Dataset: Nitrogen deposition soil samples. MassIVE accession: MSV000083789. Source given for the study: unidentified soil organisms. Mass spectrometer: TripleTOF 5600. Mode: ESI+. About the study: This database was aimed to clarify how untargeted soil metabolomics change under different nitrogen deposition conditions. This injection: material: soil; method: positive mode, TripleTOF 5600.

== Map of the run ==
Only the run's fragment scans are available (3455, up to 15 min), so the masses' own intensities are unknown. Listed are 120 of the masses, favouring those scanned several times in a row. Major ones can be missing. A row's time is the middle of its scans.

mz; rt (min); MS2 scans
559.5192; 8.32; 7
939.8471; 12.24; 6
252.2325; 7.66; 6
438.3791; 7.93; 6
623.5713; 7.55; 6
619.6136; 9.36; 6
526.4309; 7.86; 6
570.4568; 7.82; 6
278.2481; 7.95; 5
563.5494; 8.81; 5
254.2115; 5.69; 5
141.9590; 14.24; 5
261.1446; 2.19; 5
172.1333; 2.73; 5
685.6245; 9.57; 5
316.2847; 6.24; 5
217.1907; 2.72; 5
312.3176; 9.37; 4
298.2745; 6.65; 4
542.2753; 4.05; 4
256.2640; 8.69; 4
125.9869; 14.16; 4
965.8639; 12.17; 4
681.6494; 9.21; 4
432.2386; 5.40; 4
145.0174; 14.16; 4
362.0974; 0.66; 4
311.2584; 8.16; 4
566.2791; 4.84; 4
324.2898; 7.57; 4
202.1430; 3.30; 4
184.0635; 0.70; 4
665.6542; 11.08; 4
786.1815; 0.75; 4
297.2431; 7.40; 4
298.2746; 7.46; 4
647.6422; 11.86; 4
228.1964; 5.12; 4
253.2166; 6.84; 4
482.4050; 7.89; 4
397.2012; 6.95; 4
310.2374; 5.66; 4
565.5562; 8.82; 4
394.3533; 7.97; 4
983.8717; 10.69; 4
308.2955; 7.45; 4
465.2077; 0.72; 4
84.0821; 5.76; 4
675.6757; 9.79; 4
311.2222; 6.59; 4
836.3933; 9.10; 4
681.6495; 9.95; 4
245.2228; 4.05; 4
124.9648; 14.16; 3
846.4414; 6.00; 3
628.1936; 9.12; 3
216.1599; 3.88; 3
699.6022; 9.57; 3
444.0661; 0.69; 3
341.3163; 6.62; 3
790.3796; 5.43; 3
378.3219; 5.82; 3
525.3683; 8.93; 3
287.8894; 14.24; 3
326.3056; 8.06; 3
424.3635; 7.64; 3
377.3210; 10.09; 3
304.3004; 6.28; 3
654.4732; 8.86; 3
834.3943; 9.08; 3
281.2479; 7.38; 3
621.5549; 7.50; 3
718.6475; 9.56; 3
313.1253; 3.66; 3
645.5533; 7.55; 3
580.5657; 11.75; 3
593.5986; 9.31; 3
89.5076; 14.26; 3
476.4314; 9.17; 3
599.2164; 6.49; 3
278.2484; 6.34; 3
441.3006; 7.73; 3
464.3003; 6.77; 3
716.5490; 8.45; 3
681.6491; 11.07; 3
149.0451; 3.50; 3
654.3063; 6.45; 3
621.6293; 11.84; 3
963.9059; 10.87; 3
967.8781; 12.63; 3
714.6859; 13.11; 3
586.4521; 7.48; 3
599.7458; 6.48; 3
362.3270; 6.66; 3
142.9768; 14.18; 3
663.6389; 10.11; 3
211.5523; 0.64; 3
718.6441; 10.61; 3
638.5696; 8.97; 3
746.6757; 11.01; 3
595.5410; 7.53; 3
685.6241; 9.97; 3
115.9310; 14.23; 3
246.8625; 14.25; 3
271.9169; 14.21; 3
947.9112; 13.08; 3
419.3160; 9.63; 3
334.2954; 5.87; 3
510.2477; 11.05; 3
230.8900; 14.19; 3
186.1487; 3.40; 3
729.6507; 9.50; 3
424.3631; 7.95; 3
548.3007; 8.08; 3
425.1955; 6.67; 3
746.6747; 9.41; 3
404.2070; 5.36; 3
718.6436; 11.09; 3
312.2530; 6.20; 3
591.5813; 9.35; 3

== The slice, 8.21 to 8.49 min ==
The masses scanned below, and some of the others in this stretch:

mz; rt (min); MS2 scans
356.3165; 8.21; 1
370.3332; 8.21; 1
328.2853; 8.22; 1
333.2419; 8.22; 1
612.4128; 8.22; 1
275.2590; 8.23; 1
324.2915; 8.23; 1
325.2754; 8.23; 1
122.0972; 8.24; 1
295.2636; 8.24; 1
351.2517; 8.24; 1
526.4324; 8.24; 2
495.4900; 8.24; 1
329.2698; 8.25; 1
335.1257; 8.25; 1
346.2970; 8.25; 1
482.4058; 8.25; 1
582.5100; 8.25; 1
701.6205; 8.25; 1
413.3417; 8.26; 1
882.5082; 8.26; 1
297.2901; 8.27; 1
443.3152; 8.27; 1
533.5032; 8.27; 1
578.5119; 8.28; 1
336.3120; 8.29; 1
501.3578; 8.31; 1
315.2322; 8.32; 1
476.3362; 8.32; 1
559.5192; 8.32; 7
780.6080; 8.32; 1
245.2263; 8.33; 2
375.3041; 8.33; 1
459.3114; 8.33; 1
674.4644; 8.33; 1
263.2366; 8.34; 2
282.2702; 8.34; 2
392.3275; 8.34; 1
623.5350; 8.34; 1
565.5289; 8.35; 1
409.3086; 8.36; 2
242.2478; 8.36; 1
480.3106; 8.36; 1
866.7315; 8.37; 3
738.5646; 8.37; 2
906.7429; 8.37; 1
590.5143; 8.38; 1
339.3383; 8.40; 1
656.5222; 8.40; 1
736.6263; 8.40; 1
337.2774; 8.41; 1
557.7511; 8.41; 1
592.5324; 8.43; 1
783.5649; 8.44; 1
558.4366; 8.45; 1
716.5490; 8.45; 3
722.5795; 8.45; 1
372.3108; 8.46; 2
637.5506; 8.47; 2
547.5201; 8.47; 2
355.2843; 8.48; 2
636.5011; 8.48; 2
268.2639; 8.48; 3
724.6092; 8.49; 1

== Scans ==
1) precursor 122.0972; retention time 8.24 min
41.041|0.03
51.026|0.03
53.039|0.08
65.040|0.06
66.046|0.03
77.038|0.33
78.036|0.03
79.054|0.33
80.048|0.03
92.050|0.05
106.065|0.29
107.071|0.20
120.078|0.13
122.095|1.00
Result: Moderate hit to 2,4-Dimethylaniline, c1c(C)ccc(N)c1C; C8H11N as [M+H]+. The formula is firmer than the structure. Could also be N-methylbenzylamine (CNCc1ccccc1). Class: Benzenoids > Benzene and substituted derivatives.
Peaks:
- 106.065 = C7H8N+ (loss of CH4)
- 79.054 = C6H7+ (loss of C2H5N)
- 77.038 = C6H5+ (loss of C2H7N)
- 53.039 = C4H5+ (loss of C4H7N)

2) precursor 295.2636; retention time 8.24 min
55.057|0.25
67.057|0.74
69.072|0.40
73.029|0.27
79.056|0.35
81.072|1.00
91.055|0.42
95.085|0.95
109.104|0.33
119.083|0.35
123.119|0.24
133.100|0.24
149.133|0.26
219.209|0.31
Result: Composition C19H35O2+; not identified further. Some main peaks are unassigned, so the spectrum may be mixed.

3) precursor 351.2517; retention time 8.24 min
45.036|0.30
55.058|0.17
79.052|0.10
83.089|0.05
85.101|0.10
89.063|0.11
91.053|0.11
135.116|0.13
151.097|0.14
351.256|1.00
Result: Composition C19H36NaO4+; not identified further. Another ion of the same compound would help confirm this.

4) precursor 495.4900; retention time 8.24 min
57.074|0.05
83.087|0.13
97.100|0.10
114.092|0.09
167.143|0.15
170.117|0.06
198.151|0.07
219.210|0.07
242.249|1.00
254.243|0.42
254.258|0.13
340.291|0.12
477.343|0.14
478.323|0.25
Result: Ion formula probably C31H63N2O2+. This scan alone may not settle the call. Confidence 0.79.
Structure candidates for C31H62N2O2 [M+H]+, most likely first:
- N-[(pentadecanoylamino)methyl]pentadecanamide, CCCCCCCCCCCCCCC(=O)NCNC(=O)CCCCCCCCCCCCCC (0.17)
- something else (0.83)
Peaks:
- 242.249 = C15H32NO+
- 219.210 = C16H27+
- 198.151 = C11H20NO2+
- 170.117 = C9H16NO2+
- 167.143 = C11H19O+
- 114.092 = C6H12NO+
- 97.100 = C7H13+
- 83.087 = C6H11+

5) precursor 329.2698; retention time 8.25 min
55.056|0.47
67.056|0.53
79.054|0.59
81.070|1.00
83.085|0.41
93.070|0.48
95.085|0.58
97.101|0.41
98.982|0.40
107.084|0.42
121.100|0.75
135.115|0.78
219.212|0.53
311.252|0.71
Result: [M+H]+ of MG 16:1, C19H36O4. Confidence 0.96.
Peaks:
- 219.212 = C16H27+
- 121.100 = C9H13+
- 97.101 = C7H13+
- 95.085 = C7H11+
- 93.070 = C7H9+
- 83.085 = C6H11+
- 81.070 = C6H9+
- 79.054 = C6H7+
- 67.056 = C5H7+
- 55.056 = C4H7+

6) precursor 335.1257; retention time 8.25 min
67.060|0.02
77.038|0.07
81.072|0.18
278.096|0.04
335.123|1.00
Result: Composition C19H20NaO4+; not identified further. Another ion of the same compound would help confirm this.

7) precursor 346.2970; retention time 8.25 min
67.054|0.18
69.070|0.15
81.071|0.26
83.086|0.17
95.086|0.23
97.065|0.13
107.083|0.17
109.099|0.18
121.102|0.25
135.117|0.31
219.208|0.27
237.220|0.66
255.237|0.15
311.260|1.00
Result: Comes out with scan 5, and the two masses fit one molecule, C19H36O4, as [M+H]+ there and [M+NH4]+ here. That would make the ion C19H40NO4+.
Peaks:
- 311.260 = C19H35O3+ (loss of H2O + NH3)
- 135.117 = C10H15+
- 121.102 = C9H13+
- 97.065 = C6H9O+
- 95.086 = C7H11+
- 83.086 = C6H11+
- 81.071 = C6H9+
- 69.070 = C5H9+
- 67.054 = C5H7+

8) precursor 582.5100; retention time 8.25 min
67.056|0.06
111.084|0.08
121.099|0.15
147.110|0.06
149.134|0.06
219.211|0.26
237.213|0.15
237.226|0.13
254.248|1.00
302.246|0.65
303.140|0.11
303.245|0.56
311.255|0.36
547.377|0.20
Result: Ion formula probably C35H68NO5+. This scan alone may not settle the call. Confidence 0.77.
Peaks:
- 254.248 = C16H32NO+
- 219.211 = C16H27+
- 149.134 = C11H17+

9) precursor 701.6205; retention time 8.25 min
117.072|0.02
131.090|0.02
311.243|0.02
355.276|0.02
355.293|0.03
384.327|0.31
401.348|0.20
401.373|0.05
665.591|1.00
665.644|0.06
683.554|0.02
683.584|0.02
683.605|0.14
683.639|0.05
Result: Ion formula probably C44H81N2O4+. Another ion of the same compound would help confirm this.

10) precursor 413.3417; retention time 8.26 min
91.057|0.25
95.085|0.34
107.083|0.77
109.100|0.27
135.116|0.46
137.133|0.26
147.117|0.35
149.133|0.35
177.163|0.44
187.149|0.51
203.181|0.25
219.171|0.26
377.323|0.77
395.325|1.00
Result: Composition C28H45O2+; not identified further.

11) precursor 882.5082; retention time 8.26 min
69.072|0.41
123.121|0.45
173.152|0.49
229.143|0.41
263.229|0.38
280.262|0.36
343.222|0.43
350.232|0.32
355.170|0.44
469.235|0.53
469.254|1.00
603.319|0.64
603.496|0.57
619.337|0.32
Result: No confident formula. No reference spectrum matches.

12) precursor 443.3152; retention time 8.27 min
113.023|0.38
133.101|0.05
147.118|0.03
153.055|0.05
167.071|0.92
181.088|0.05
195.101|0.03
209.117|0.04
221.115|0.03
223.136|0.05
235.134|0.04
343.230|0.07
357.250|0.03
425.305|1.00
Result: [M+H]+ of C28H42O4; a weak lead is C=C1CCC2C(C)(CCC=C(C)C)C(O)CCC2(C)C1Cc1c(OC)oc(C)c(C)c1=O or something close to it. Confidence 0.51. Class: Prenol lipids.
Structure candidates for C28H42O4 [M+H]+, most likely first:
- C=C1CCC2C(C)(CCC=C(C)C)C(O)CCC2(C)C1Cc1c(OC)oc(C)c(C)c1=O (0.38)
- something else (0.62)
Peaks:
- 425.305 = C28H41O3+ (loss of H2O)
- 343.230 = C22H31O3+
- 235.134 = C14H19O3+
- 181.088 = C10H13O3+
- 167.071 = C9H11O3+
- 153.055 = C8H9O3+
- 133.101 = C10H13+
- 113.023 = C5H5O3+

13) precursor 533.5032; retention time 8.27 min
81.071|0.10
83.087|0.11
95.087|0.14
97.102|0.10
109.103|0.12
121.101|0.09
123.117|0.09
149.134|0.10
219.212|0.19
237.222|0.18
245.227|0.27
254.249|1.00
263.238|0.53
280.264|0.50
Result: Candidate ion formulas, none certain: C34H65N2O2+ 0.53. If C34H65N2O2+: fragment formulas: 280.264 C18H34NO+, 263.238 C18H31O+, 254.249 C16H32NO+, 245.227 C18H29+, 237.222 C16H29O+, 219.212 C16H27+, 149.134 C11H17+, 123.117 C9H15+, 121.101 C9H13+, 109.103 C8H13+, 97.102 C7H13+, 95.087 C7H11+, 81.071 C6H9+. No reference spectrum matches.

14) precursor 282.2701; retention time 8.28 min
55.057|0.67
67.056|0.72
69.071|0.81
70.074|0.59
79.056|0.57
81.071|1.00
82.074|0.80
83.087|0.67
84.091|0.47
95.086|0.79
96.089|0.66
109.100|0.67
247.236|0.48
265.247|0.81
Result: Composition C18H34NO+; not identified further. What was isolated is the M+2 isotope of that ion.

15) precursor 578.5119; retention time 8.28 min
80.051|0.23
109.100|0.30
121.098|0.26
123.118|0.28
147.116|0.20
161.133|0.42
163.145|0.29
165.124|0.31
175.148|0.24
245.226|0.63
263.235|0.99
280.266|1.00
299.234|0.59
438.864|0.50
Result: Ion formula probably C36H68NO4+. Confidence 0.58.
Peaks:
- 280.266 = C18H34NO+
- 263.235 = C18H31O+
- 245.226 = C18H29+
- 175.148 = C13H19+
- 161.133 = C12H17+
- 147.116 = C11H15+
- 123.118 = C9H15+
- 109.100 = C8H13+

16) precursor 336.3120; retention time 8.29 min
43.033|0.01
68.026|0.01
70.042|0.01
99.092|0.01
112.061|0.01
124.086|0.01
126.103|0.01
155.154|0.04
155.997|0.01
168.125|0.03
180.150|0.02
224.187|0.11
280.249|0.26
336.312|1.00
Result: Tentatively 2-N,2-N,4-N,4-N-tetrabutyl-1,3,5-triazine-2,4-diamine, CCCCN(CCCC)c1ncnc(N(CCCC)CCCC)n1 (C19H37N5, [M+H]+). Confidence 0.59.
Structure candidates for C19H37N5 [M+H]+, most likely first:
- 2-N,2-N,4-N,4-N-tetrabutyl-1,3,5-triazine-2,4-diamine, CCCCN(CCCC)c1ncnc(N(CCCC)CCCC)n1 (0.59)
- CC(C)CN(CC(C)C)c1ncnc(N(CC(C)C)CC(C)C)n1 (in silico) (0.03)
- something else (0.38)
Peaks:
- 336.312 = C19H38N5+ (precursor)
- 280.249 = C15H30N5+ (loss of C4H8)
- 224.187 = C11H22N5+
- 180.150 = C10H18N3+
- 168.125 = C7H14N5+
- 155.154 = C9H19N2+
- 124.086 = C6H10N3+
- 99.092 = C5H11N2+

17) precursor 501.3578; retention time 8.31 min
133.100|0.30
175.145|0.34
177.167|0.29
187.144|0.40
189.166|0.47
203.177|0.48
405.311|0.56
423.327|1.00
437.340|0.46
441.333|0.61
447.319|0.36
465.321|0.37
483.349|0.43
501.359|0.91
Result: Composition C31H49O5+; not identified further.

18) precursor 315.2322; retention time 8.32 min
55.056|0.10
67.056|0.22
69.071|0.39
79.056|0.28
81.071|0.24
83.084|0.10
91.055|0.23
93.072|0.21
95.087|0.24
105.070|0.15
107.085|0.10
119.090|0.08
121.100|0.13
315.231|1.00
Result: Ion formula probably C21H31O2+. The call may need more than this one scan. Confidence 0.60.
Peaks:
- 315.231 = C21H31O2+ (precursor)
- 107.085 = C8H11+
- 105.070 = C8H9+
- 95.087 = C7H11+
- 91.055 = C7H7+
- 83.084 = C6H11+
- 81.071 = C6H9+
- 69.071 = C5H9+

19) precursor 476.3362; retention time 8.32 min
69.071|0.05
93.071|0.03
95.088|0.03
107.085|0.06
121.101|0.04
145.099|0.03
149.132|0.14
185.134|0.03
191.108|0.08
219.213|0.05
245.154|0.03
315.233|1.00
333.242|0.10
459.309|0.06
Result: [M+NH4]+ of C28H42O5; a weak lead is Chaxine B, CC(C)C(C)C=CC(C)C1CCC2C(=CC(=O)OC3(C)CCC(O)CC3=O)C(=O)CCC21C or something close to it. Confidence 0.51. Class: Prenol lipids.
Structure candidates for C28H42O5 [M+NH4]+, most likely first:
- Chaxine B, CC(C)C(C)C=CC(C)C1CCC2C(=CC(=O)OC3(C)CCC(O)CC3=O)C(=O)CCC21C (0.41)
- CC(C)C(C)C=CC(C)C1CCC2C(=CC(=O)OC3CCC(C)(O)C(=O)C3)C(=O)CCC21C (0.06)
- something else (0.53)
Peaks:
- 459.309 = C28H43O5+ (loss of NH3)
- 333.242 = C21H33O3+
- 315.233 = C21H31O2+
- 191.108 = C12H15O2+
- 149.132 = C11H17+
- 121.101 = C9H13+
- 107.085 = C8H11+
- 69.071 = C5H9+

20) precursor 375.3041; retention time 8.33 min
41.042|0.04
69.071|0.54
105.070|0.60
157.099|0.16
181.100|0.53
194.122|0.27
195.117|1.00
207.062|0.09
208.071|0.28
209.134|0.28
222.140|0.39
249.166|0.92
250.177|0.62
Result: Ion formula probably C28H39+. This scan alone may not settle the call. Confidence 0.70.
Peaks:
- 249.166 = C19H21+
- 209.134 = C16H17+
- 195.117 = C15H15+
- 181.100 = C14H13+
- 105.070 = C8H9+
- 69.071 = C5H9+

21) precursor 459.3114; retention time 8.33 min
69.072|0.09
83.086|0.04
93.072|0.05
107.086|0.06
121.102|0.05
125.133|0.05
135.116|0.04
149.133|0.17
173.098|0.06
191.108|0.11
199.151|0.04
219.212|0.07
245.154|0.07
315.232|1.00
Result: Elutes with scan 19, and together they fit one molecule, C28H42O5, as [M+NH4]+ there and [M+H]+ here. That would make the ion C28H43O5+.
Structure candidates for C28H42O5 [M+H]+, most likely first:
- Chaxine B, CC(C)C(C)C=CC(C)C1CCC2C(=CC(=O)OC3(C)CCC(O)CC3=O)C(=O)CCC21C (0.41)
- CC(C)C(C)C=CC(C)C1CCC2C(=CC(=O)OC3CCC(C)(O)C(=O)C3)C(=O)CCC21C (0.16)
- something else (0.43)
Peaks:
- 315.232 = C21H31O2+
- 245.154 = C16H21O2+
- 219.212 = C16H27+
- 191.108 = C12H15O2+
- 173.098 = C12H13O+
- 149.133 = C11H17+
- 135.116 = C10H15+
- 125.133 = C9H17+
- 121.102 = C9H13+
- 107.086 = C8H11+
- 83.086 = C6H11+

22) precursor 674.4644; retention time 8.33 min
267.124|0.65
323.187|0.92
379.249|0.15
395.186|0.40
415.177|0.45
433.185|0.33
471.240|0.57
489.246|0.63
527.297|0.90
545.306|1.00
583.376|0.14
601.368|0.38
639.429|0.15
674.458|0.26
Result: Composition C39H64NO8+; not identified further.

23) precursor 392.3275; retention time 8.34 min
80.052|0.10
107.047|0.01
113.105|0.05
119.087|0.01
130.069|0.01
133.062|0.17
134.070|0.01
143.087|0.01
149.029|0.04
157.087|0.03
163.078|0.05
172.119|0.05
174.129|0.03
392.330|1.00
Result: By mass alone: 174.129 C12H16N+, 119.087 C9H11+. No confident formula. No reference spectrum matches.

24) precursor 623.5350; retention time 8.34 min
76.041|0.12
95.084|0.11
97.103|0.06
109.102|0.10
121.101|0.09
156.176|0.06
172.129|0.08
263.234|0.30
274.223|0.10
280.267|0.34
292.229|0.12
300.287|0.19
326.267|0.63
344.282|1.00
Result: By mass alone: 156.176 C10H22N+, 121.101 C9H13+, 109.102 C8H13+, 76.041 C2H6NO2+. No confident formula. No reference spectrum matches.

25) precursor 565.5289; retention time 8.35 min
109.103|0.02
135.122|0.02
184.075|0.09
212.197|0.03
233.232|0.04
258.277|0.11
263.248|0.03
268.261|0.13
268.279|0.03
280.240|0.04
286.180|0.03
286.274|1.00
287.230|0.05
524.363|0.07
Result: Candidate ion formulas, none certain: C35H69N2O3+ 0.50. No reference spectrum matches.

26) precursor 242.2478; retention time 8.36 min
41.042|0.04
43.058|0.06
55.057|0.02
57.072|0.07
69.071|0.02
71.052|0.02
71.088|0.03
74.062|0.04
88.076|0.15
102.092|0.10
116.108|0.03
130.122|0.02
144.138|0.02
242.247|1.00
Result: [M+H]+ of C15H31NO; a weak lead is Pentadecanamide, CCCCCCCCCCCCCCC(N)=O or something close to it. Confidence 0.52. Class: Fatty Acyls.
Structure candidates for C15H31NO [M+H]+, most likely first:
- Pentadecanamide, CCCCCCCCCCCCCCC(N)=O (0.29)
- something else (0.71)
Peaks:
- 242.247 = C15H32NO+ (precursor)
- 144.138 = C8H18NO+ (loss of C7H14)
- 130.122 = C7H16NO+
- 116.108 = C6H14NO+
- 102.092 = C5H12NO+
- 88.076 = C4H10NO+
- 74.062 = C3H8NO+
- 69.071 = C5H9+

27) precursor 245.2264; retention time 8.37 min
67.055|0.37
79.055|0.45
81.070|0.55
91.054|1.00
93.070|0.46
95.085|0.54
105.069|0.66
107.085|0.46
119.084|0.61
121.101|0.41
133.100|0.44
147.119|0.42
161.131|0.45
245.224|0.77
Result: By mass alone: 81.070 C6H9+, 79.055 C6H7+, 67.055 C5H7+. No confident formula. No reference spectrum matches.

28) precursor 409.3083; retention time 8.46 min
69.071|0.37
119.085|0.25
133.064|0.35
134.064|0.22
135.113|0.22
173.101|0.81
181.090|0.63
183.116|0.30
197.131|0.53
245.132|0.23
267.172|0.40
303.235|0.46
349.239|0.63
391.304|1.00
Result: By mass alone: 69.071 C5H9+. No confident formula. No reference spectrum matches.

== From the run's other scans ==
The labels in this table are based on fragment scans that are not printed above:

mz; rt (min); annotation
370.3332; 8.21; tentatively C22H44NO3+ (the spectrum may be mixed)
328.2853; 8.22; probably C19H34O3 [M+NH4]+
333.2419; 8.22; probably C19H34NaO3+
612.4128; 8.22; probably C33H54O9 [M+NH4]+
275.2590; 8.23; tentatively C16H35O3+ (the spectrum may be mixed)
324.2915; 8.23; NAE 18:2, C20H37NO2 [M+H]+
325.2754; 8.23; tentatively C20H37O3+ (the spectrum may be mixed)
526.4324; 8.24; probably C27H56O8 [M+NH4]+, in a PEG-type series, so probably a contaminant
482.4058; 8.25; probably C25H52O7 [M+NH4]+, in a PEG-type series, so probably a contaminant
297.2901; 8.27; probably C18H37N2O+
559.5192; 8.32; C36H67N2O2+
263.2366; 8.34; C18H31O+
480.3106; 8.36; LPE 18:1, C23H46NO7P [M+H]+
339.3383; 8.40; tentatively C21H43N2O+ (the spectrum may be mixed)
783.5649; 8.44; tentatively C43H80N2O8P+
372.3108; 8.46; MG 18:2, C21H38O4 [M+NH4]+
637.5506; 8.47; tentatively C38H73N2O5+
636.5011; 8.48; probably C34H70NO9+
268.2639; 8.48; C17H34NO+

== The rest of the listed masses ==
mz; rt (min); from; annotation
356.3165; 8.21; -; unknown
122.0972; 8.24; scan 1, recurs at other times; tentatively 2,4-Dimethylaniline or an isomer, C8H11N [M+H]+ (perhaps background, or a peak's tail)
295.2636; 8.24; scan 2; probably C19H35O2+ (the spectrum may be mixed)
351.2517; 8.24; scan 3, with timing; probably [M+Na]+ of the molecule that gives 329.2698 (MG 16:1)
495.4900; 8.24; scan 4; tentatively C31H63N2O2+
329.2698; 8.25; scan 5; MG 16:1, C19H36O4 [M+H]+
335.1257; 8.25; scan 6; probably C19H20NaO4+
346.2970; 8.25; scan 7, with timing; probably [M+NH4]+ of the molecule that gives 329.2698 (MG 16:1)
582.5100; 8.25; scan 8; tentatively C35H68NO5+
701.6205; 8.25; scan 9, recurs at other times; tentatively C44H81N2O4+ (perhaps background, or a peak's tail)
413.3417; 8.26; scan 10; probably C28H45O2+
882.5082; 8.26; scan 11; unknown
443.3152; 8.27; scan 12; tentatively C=C1CCC2C(C)(CCC=C(C)C)C(O)CCC2(C)C1Cc1c(OC)oc(C)c(C)c1=O or an isomer, C28H42O4 [M+H]+
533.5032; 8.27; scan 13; unknown
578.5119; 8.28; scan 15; tentatively C36H68NO4+
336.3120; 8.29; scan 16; tentatively 2-N,2-N,4-N,4-N-tetrabutyl-1,3,5-triazine-2,4-diamine, C19H37N5 [M+H]+, usually a lab contaminant
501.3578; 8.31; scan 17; probably C31H49O5+
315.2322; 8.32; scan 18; tentatively C21H31O2+
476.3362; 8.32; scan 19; tentatively Chaxine B or an isomer, C28H42O5 [M+NH4]+
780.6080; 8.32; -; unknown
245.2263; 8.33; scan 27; unknown
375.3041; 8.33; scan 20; tentatively C28H39+
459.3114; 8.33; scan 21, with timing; probably [M+H]+ of the molecule that gives 476.3362 (tentatively Chaxine B or an isomer)
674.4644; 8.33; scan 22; probably C39H64NO8+
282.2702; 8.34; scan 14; perhaps an isotope peak of C18H34NO+
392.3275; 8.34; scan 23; unknown
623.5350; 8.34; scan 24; unknown
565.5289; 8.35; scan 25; unknown
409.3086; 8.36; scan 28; unknown
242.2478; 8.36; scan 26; tentatively Pentadecanamide or an isomer, C15H31NO [M+H]+
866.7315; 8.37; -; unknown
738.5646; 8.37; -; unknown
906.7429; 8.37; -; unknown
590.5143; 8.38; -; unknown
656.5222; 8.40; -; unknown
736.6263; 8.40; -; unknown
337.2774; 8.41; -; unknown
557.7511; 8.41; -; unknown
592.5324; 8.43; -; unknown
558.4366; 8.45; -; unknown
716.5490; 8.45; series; probably an ethoxylated polymer, one of a series 44.026 Da apart in neutral mass
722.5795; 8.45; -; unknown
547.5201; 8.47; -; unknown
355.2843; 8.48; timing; probably [M+H]+ of the molecule that gives 372.3108 (MG 18:2)
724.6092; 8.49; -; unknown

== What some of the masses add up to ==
- At 8.25 min, 3 masses probably come from one molecule, MG 16:1 (C19H36O4): 329.2698 [M+H]+, 351.2517 [M+Na]+ and 346.2970 [M+NH4]+.
- At 8.32 min, 2 masses probably come from one molecule, tentatively Chaxine B or an isomer (C28H42O5): 476.3362 [M+NH4]+ and 459.3114 [M+H]+.
- At 8.46 min, 2 masses probably come from one molecule, MG 18:2 (C21H38O4): 372.3108 [M+NH4]+ and 355.2843 [M+H]+.